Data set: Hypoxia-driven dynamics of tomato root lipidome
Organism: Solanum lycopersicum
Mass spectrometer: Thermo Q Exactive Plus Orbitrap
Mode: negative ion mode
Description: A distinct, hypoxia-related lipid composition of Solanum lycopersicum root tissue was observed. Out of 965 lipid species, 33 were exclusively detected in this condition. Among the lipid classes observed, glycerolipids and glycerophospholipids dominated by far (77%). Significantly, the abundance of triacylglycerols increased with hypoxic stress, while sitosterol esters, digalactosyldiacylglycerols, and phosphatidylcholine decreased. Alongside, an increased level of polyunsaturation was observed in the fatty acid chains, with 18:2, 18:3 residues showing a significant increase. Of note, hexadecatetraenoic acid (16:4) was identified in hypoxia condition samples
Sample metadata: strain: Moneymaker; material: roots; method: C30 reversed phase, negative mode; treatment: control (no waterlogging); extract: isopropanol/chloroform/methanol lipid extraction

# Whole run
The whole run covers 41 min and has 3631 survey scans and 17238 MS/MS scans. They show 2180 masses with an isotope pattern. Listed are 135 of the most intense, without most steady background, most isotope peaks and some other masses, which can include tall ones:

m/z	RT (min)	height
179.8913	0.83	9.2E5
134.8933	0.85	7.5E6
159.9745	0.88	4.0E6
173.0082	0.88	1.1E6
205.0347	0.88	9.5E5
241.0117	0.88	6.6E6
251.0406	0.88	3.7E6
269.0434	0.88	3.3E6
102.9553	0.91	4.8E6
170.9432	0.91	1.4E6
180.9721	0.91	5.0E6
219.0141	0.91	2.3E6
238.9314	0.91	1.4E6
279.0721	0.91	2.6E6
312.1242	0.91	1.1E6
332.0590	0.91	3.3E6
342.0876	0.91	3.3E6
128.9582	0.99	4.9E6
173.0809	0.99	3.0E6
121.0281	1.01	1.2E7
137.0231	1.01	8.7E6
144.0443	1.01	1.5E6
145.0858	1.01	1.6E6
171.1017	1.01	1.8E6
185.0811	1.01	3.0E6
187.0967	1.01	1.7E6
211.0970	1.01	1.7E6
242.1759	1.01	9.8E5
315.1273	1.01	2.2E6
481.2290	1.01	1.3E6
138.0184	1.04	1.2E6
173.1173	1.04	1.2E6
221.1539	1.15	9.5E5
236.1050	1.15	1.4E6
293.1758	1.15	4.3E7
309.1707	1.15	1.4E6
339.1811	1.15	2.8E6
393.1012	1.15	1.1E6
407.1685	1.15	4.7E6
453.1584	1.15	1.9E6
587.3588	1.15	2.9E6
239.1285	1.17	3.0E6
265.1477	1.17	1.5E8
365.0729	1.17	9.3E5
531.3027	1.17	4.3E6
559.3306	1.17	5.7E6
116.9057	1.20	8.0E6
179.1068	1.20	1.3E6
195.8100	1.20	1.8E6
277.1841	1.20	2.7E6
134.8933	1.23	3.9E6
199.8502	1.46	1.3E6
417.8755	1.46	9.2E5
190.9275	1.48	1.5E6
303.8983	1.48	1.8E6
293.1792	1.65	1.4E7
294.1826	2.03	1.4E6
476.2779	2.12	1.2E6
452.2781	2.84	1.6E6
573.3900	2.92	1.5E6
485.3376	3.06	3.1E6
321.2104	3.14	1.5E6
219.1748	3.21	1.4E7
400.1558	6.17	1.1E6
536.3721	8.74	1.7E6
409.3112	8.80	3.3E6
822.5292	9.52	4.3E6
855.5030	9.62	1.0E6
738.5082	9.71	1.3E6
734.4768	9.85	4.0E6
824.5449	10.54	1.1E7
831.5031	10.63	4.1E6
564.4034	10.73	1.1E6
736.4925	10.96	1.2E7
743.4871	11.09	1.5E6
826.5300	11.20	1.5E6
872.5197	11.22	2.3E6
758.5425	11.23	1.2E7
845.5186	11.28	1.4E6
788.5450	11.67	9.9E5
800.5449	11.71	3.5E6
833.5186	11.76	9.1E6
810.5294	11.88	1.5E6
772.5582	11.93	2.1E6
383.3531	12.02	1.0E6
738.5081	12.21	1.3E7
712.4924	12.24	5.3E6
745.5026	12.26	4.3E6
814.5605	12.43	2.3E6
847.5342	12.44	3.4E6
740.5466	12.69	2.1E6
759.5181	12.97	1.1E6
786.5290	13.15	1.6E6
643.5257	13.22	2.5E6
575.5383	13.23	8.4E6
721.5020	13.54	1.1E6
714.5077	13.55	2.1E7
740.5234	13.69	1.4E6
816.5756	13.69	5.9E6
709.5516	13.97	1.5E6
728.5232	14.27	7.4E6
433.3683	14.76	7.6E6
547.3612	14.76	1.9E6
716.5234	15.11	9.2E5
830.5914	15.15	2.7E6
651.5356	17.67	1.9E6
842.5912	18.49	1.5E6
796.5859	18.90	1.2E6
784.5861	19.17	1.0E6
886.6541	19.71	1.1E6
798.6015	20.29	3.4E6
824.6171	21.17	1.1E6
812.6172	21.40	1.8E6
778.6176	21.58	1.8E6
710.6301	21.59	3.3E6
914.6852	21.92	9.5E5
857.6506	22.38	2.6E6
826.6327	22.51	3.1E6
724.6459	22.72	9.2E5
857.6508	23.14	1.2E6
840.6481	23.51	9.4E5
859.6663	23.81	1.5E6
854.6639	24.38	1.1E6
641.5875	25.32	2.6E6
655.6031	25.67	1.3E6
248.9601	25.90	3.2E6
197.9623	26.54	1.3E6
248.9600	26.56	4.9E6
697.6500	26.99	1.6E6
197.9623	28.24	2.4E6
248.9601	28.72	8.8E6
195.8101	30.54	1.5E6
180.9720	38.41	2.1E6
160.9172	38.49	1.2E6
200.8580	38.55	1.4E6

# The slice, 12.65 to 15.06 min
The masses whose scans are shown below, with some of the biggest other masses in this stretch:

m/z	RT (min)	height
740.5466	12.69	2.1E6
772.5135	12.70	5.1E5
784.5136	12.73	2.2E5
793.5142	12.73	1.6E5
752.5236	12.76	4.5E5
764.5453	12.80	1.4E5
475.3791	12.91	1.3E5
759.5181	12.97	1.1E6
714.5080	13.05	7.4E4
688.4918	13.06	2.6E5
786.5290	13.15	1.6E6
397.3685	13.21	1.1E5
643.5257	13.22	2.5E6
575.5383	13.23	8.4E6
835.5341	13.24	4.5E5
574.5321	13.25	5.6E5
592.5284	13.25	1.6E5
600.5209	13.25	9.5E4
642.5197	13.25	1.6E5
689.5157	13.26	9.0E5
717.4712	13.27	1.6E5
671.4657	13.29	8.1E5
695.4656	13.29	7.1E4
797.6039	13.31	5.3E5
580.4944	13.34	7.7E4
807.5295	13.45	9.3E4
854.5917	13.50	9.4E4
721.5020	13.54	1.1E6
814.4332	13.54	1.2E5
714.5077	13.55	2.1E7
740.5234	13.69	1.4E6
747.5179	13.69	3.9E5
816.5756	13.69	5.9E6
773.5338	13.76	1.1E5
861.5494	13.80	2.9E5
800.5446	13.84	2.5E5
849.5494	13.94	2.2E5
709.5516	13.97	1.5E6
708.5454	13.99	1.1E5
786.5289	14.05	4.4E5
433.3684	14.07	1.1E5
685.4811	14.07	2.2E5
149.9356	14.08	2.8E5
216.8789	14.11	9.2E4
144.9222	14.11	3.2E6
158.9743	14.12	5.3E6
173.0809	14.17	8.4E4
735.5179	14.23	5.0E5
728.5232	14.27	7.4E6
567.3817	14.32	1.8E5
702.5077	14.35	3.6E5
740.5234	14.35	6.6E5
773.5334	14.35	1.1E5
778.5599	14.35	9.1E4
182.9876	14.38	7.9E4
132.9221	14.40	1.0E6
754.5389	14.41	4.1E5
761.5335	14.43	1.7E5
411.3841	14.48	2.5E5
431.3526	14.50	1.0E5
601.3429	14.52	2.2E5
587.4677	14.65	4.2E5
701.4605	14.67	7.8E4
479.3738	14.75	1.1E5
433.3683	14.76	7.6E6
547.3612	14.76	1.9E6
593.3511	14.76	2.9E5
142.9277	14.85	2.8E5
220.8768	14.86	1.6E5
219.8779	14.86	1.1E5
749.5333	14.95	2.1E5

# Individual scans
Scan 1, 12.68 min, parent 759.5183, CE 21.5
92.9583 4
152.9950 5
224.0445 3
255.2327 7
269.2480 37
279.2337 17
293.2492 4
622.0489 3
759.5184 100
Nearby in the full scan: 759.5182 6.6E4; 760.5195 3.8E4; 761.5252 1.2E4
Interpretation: [M-H]- of PG 17:0_18:2, C41H77O10P (rule-based lipid annotation).
Peak formulas, by exact mass:
- 152.9950 = C3H6O5P-
- 255.2327 = C16H31O2-
- 269.2480 = C17H33O2-
- 293.2492 = C19H33O2-
- 759.5184 = C41H76O10P- precursor

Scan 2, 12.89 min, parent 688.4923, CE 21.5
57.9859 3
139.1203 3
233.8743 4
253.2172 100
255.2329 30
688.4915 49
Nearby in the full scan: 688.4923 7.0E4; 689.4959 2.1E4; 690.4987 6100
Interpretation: Lipid PE 32:1 (C37H72NO8P, [M-H]-); chains and positions are not fixed.
Peak formulas, by exact mass:
- 253.2172 = C16H29O2-
- 255.2329 = C16H31O2-
- 688.4915 = C37H71NO8P- precursor

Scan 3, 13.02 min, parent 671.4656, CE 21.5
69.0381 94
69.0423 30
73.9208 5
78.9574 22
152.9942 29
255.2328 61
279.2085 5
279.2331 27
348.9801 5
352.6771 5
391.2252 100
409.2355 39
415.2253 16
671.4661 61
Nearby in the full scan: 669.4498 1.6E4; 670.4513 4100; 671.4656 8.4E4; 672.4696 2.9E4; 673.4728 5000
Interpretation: Level 3: PA 16:0_18:2 | C37H69O8P | [M-H]-. Chain lengths come from the fragments; sn-positions and double-bond positions are open.
Peak formulas, by exact mass:
- 255.2328 = C16H31O2-
- 279.2085 = C14H32O3P-
- 279.2331 = C18H31O2-
- 391.2252 = C19H36O6P-
- 409.2355 = C19H38O7P-
- 415.2253 = C21H36O6P-
- 671.4661 = C37H68O8P- precursor

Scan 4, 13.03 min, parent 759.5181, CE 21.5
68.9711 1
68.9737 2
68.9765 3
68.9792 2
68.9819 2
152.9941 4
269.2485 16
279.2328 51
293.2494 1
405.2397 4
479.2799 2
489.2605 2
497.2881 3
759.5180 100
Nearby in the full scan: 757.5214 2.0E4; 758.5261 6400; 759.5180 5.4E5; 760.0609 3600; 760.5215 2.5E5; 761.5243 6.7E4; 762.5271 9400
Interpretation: Ion C41H76O10P-, likely [M-H]- of C41H77O10P; structure open. Class: Glycerophospholipids.
Peak formulas, by exact mass:
- 269.2485 = C17H33O2-
- 279.2328 = C18H31O2-
- 405.2397 = C20H38O6P-
- 497.2881 = C23H46O9P-
- 759.5180 = C41H76O10P- precursor

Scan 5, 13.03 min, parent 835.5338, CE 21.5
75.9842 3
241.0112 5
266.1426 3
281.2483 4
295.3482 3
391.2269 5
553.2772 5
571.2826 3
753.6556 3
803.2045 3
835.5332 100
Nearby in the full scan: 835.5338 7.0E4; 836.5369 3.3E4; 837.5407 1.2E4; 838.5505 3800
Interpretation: Ion C43H80O13P-, likely [M-H]- of C43H81O13P; structure open. Class: Glycerophospholipids.
Peak formulas, by exact mass:
- 241.0112 = C6H10O8P-
- 281.2483 = C18H33O2-
- 391.2269 = C26H31O3-
- 553.2772 = C25H46O11P-
- 835.5332 = C43H80O13P- precursor

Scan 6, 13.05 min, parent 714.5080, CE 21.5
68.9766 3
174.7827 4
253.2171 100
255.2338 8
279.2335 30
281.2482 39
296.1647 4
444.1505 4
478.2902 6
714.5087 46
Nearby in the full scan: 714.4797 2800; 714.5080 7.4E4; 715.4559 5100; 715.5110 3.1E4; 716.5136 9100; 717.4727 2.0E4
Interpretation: Ion C39H73NO8P-, likely [M-H]- of C39H74NO8P; structure open. Class: Glycerophospholipids.
Peak formulas, by exact mass:
- 253.2171 = C16H29O2-
- 279.2335 = C18H31O2-
- 281.2482 = C18H33O2-
- 714.5087 = C39H73NO8P- precursor

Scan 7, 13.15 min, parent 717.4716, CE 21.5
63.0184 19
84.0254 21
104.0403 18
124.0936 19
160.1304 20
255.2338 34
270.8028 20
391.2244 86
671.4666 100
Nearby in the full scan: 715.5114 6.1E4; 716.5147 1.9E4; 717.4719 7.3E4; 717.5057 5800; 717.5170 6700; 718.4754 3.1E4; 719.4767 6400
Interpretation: Appears at about the same time as scan 3, and the two masses fit one molecule, C37H69O8P, as [M-H]- there and [M+HCOO]- here. So this ion is probably C38H70O10P-.
Peak formulas, by exact mass:
- 391.2244 = C19H36O6P-
- 671.4666 = C37H68O8P- (loss of CH2O2)

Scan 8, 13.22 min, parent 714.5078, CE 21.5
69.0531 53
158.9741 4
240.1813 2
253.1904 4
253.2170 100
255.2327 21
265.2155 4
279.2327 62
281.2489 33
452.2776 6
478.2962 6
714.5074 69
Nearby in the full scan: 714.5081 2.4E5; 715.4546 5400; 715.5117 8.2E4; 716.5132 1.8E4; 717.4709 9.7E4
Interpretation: Composition C39H73NO8P-; not identified further. Class: Glycerophospholipids.
Peak formulas, by exact mass:
- 253.2170 = C16H29O2-
- 255.2327 = C16H31O2-
- 279.2327 = C18H31O2-
- 281.2489 = C18H33O2-
- 452.2776 = C21H43NO7P-
- 714.5074 = C39H73NO8P- precursor

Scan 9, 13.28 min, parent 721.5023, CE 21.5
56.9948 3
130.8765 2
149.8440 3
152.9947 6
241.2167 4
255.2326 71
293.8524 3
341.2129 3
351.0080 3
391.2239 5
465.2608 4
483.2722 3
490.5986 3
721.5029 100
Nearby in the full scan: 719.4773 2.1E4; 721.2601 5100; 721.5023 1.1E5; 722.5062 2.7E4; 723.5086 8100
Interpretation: Lipid: PG 16:0_16:0 (C38H75O10P, [M-H]-).
Peak formulas, by exact mass:
- 152.9947 = C3H6O5P-
- 241.2167 = C15H29O2-
- 255.2326 = C16H31O2-
- 465.2608 = C22H42O8P-
- 483.2722 = C22H44O9P-
- 721.5029 = C38H74O10P- precursor

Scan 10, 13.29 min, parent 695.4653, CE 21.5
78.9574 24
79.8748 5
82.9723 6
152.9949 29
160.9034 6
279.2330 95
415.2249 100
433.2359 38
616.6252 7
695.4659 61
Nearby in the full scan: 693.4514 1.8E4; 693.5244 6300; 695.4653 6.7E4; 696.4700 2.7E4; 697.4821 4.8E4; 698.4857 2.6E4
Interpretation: [M-H]- of PA 18:2_18:2, C39H69O8P (rule-based lipid annotation).
Peak formulas, by exact mass:
- 152.9949 = C3H6O5P-
- 279.2330 = C18H31O2-
- 415.2249 = C21H36O6P-
- 433.2359 = C21H38O7P-
- 695.4659 = C39H68O8P- precursor

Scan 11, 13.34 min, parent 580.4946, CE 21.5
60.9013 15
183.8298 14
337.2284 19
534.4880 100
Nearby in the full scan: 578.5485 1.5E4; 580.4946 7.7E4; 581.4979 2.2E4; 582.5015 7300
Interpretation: Composition C35H66NO5-; not identified further.
Peak formulas, by exact mass:
- 534.4880 = C34H64NO3- (loss of CH2O2)

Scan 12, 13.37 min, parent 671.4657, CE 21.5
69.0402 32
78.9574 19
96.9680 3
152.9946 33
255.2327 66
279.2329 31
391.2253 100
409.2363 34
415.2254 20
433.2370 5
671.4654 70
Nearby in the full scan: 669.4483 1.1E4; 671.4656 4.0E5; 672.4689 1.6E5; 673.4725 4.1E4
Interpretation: Lipid: PA 16:0_18:2 (C37H69O8P, [M-H]-).
Peak formulas, by exact mass:
- 255.2327 = C16H31O2-
- 279.2329 = C18H31O2-
- 391.2253 = C19H36O6P-
- 409.2363 = C19H38O7P-
- 415.2254 = C21H36O6P-
- 671.4654 = C37H68O8P- precursor

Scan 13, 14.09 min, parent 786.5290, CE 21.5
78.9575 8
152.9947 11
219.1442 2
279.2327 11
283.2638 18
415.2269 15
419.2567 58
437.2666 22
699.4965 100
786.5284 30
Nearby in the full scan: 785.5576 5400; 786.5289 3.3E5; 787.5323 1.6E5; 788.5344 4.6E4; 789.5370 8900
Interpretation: Ion C42H77NO10P-, likely [M-H]- of C42H78NO10P; structure open. Class: Glycerophospholipids.
Peak formulas, by exact mass:
- 152.9947 = C3H6O5P-
- 279.2327 = C18H31O2-
- 283.2638 = C18H35O2-
- 415.2269 = C28H31O3-
- 419.2567 = C21H40O6P-
- 437.2666 = C21H42O7P-
- 699.4965 = C39H72O8P- (loss of C3H5NO2)
- 786.5284 = C42H77NO10P- precursor

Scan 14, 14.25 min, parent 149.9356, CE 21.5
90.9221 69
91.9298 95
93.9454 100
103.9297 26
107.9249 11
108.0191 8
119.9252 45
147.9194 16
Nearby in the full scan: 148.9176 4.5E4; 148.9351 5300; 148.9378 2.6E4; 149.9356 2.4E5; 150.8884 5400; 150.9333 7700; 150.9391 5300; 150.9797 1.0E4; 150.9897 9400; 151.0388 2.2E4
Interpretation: Likely inorganic or metal-containing ion.

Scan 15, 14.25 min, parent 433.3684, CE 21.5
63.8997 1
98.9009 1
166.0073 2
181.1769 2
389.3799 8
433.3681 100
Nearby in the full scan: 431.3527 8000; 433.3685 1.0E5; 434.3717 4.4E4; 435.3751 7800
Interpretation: Composition C28H49O3-; not identified further.

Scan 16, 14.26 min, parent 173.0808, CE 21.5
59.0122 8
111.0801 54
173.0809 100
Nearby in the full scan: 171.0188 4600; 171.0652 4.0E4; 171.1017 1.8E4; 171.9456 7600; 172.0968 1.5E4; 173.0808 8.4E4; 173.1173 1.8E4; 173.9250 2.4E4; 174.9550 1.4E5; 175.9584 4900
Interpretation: Likely inorganic or metal-containing ion. This scan alone may not settle the call.

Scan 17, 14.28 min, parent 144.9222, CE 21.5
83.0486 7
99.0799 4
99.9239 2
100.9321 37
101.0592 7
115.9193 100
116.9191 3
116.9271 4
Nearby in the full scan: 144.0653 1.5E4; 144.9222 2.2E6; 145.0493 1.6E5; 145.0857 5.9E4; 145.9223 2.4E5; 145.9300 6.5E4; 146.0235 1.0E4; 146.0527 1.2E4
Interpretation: Likely inorganic or metal-containing ion.

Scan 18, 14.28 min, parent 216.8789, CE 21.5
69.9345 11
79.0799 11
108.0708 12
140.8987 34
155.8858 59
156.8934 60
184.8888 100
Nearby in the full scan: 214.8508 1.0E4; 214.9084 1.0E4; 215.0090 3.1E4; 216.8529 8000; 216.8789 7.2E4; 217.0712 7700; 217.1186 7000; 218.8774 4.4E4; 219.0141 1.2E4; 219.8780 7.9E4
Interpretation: Likely inorganic or metal-containing ion.

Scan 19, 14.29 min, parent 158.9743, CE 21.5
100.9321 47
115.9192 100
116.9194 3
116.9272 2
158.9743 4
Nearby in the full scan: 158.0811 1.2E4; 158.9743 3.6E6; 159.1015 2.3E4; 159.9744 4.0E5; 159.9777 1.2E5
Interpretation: Likely inorganic or metal-containing ion.

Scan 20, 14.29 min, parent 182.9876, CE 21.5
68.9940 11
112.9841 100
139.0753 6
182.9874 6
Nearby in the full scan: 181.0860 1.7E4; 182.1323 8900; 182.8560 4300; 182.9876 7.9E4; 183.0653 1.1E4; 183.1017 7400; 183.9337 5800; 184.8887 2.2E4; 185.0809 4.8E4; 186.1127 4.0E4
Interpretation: Likely inorganic or metal-containing ion. This scan alone may not settle the call.

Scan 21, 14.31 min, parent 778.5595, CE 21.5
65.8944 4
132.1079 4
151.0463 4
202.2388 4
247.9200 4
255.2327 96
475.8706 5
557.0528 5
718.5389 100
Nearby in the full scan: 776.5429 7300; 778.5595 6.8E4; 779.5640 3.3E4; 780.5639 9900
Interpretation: [M+HCOO]- of PC 16:0_16:0, C40H80NO8P (rule-based lipid annotation). Branching and the place of the chain on the backbone are not determined.
Peak formulas, by exact mass:
- 255.2327 = C16H31O2-
- 718.5389 = C39H77NO8P- (loss of C2H4O2)

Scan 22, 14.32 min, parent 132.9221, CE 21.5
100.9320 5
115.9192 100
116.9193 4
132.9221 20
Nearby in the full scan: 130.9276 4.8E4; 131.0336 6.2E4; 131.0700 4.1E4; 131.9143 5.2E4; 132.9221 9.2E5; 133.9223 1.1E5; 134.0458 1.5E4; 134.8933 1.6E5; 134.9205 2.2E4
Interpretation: Likely inorganic or metal-containing ion. This scan alone may not settle the call.

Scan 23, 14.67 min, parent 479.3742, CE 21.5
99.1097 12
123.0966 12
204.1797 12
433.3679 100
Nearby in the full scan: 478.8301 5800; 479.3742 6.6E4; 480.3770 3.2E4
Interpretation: Composition C29H51O5-; not identified further.
Peak formulas, by exact mass:
- 433.3679 = C28H49O3- (loss of CH2O2)

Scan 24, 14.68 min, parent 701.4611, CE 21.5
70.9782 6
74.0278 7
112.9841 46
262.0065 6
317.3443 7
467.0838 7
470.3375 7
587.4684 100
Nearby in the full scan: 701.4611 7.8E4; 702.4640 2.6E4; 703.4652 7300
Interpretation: Tentative composition C39H64F3O7-. This ion alone may not settle the call.

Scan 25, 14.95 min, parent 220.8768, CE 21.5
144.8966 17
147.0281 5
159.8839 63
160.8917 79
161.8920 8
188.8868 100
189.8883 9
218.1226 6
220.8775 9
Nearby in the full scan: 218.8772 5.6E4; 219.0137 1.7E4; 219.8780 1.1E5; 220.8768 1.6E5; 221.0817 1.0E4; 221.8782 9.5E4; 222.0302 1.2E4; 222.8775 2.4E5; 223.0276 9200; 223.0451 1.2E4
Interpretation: Likely inorganic or metal-containing ion.

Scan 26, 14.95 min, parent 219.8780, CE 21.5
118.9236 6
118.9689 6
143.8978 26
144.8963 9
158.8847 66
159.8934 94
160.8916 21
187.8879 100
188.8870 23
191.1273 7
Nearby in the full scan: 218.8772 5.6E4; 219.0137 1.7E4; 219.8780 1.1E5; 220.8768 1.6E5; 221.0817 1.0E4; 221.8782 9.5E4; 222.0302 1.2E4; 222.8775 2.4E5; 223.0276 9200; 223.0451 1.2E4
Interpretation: Likely inorganic or metal-containing ion.

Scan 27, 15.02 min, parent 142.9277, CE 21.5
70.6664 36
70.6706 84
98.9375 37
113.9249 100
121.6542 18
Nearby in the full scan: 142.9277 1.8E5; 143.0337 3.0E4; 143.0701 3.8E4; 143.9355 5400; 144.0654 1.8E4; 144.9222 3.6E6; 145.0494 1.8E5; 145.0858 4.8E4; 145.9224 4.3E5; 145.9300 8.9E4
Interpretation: Likely inorganic or metal-containing ion. This scan alone may not settle the call.

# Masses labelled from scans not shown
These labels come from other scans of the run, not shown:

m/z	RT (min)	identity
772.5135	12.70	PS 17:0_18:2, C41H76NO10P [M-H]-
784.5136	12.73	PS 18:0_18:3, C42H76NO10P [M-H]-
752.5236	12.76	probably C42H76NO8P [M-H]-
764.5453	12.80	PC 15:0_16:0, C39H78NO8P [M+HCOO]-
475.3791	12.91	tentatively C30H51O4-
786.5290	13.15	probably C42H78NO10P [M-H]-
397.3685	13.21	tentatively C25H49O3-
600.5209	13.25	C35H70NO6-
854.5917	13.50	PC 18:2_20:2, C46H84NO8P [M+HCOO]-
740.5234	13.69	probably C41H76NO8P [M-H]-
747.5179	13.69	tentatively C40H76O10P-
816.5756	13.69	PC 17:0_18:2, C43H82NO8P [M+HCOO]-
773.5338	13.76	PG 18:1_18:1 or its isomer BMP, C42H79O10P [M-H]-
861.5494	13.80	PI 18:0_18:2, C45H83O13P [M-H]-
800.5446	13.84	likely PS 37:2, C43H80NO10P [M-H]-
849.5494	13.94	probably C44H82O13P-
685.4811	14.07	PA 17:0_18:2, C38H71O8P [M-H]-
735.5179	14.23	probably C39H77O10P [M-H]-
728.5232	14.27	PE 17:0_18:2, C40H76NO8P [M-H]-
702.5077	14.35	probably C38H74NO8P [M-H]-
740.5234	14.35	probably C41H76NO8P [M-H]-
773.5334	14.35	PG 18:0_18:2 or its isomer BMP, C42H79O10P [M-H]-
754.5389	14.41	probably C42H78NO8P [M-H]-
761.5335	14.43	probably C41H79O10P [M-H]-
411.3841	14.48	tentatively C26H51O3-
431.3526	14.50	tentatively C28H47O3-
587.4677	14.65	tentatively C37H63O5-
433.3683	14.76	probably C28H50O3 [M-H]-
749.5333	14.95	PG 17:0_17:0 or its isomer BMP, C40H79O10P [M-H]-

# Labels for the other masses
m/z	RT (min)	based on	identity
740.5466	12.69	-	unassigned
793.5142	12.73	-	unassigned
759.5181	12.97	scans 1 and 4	PG 17:0_18:2 or its isomer BMP, C41H77O10P [M-H]-
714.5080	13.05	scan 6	probably C39H74NO8P [M-H]-
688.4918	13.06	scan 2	PE 32:1, C37H72NO8P [M-H]-
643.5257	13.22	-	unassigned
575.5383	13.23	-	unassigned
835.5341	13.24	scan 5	probably C43H81O13P [M-H]-
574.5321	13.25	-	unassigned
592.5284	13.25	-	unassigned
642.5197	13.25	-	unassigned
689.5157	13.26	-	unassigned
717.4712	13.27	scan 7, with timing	probably [M+HCOO]- of the molecule that gives 671.4657 (PA 16:0_18:2)
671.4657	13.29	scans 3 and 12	PA 16:0_18:2, C37H69O8P [M-H]-
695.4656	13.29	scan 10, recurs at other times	PA 18:2_18:2, C39H69O8P [M-H]- (perhaps background, or a peak's tail)
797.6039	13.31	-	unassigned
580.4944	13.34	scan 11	C35H66NO5-
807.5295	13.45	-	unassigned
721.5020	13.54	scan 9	PG 16:0_16:0 or its isomer BMP, C38H75O10P [M-H]-
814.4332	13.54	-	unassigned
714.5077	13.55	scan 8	C39H73NO8P-
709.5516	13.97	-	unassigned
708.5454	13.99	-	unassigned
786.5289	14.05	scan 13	probably C42H78NO10P [M-H]-
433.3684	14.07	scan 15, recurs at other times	probably C28H49O3- (perhaps background, or a peak's tail)
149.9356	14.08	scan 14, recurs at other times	probably an inorganic or metal-containing ion (perhaps background, or a peak's tail)
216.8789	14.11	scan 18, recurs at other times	probably an inorganic or metal-containing ion (perhaps background, or a peak's tail)
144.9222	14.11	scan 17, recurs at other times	probably an inorganic or metal-containing ion (perhaps background, or a peak's tail)
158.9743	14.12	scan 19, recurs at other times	probably an inorganic or metal-containing ion (perhaps background, or a peak's tail)
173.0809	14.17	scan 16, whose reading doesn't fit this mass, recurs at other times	unassigned (perhaps background, or a peak's tail)
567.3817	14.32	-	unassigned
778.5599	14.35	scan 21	PC 16:0_16:0, C40H80NO8P [M+HCOO]-
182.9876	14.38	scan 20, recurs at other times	probably an inorganic or metal-containing ion (perhaps background, or a peak's tail)
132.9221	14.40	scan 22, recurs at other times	probably an inorganic or metal-containing ion (perhaps background, or a peak's tail)
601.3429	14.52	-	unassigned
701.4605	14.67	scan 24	tentatively C39H64F3O7-
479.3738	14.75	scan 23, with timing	probably [M+HCOO]- of the molecule that gives 433.3683 (C28H50O3)
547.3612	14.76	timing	probably [M+CF3COO]- of the molecule that gives 433.3683 (C28H50O3)
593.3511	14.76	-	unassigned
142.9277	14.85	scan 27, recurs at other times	probably an inorganic or metal-containing ion (perhaps background, or a peak's tail)
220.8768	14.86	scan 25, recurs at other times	probably an inorganic or metal-containing ion (perhaps background, or a peak's tail)
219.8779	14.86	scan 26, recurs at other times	probably an inorganic or metal-containing ion (perhaps background, or a peak's tail)

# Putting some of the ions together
- At 13.29 min, 2 masses probably come from one molecule, PA 16:0_18:2 (C37H69O8P): 671.4657 [M-H]- and 717.4712 [M+HCOO]-.
- At 14.76 min, 3 masses probably come from one molecule, C28H50O3: 433.3683 [M-H]-, 479.3738 [M+HCOO]- and 547.3612 [M+CF3COO]-.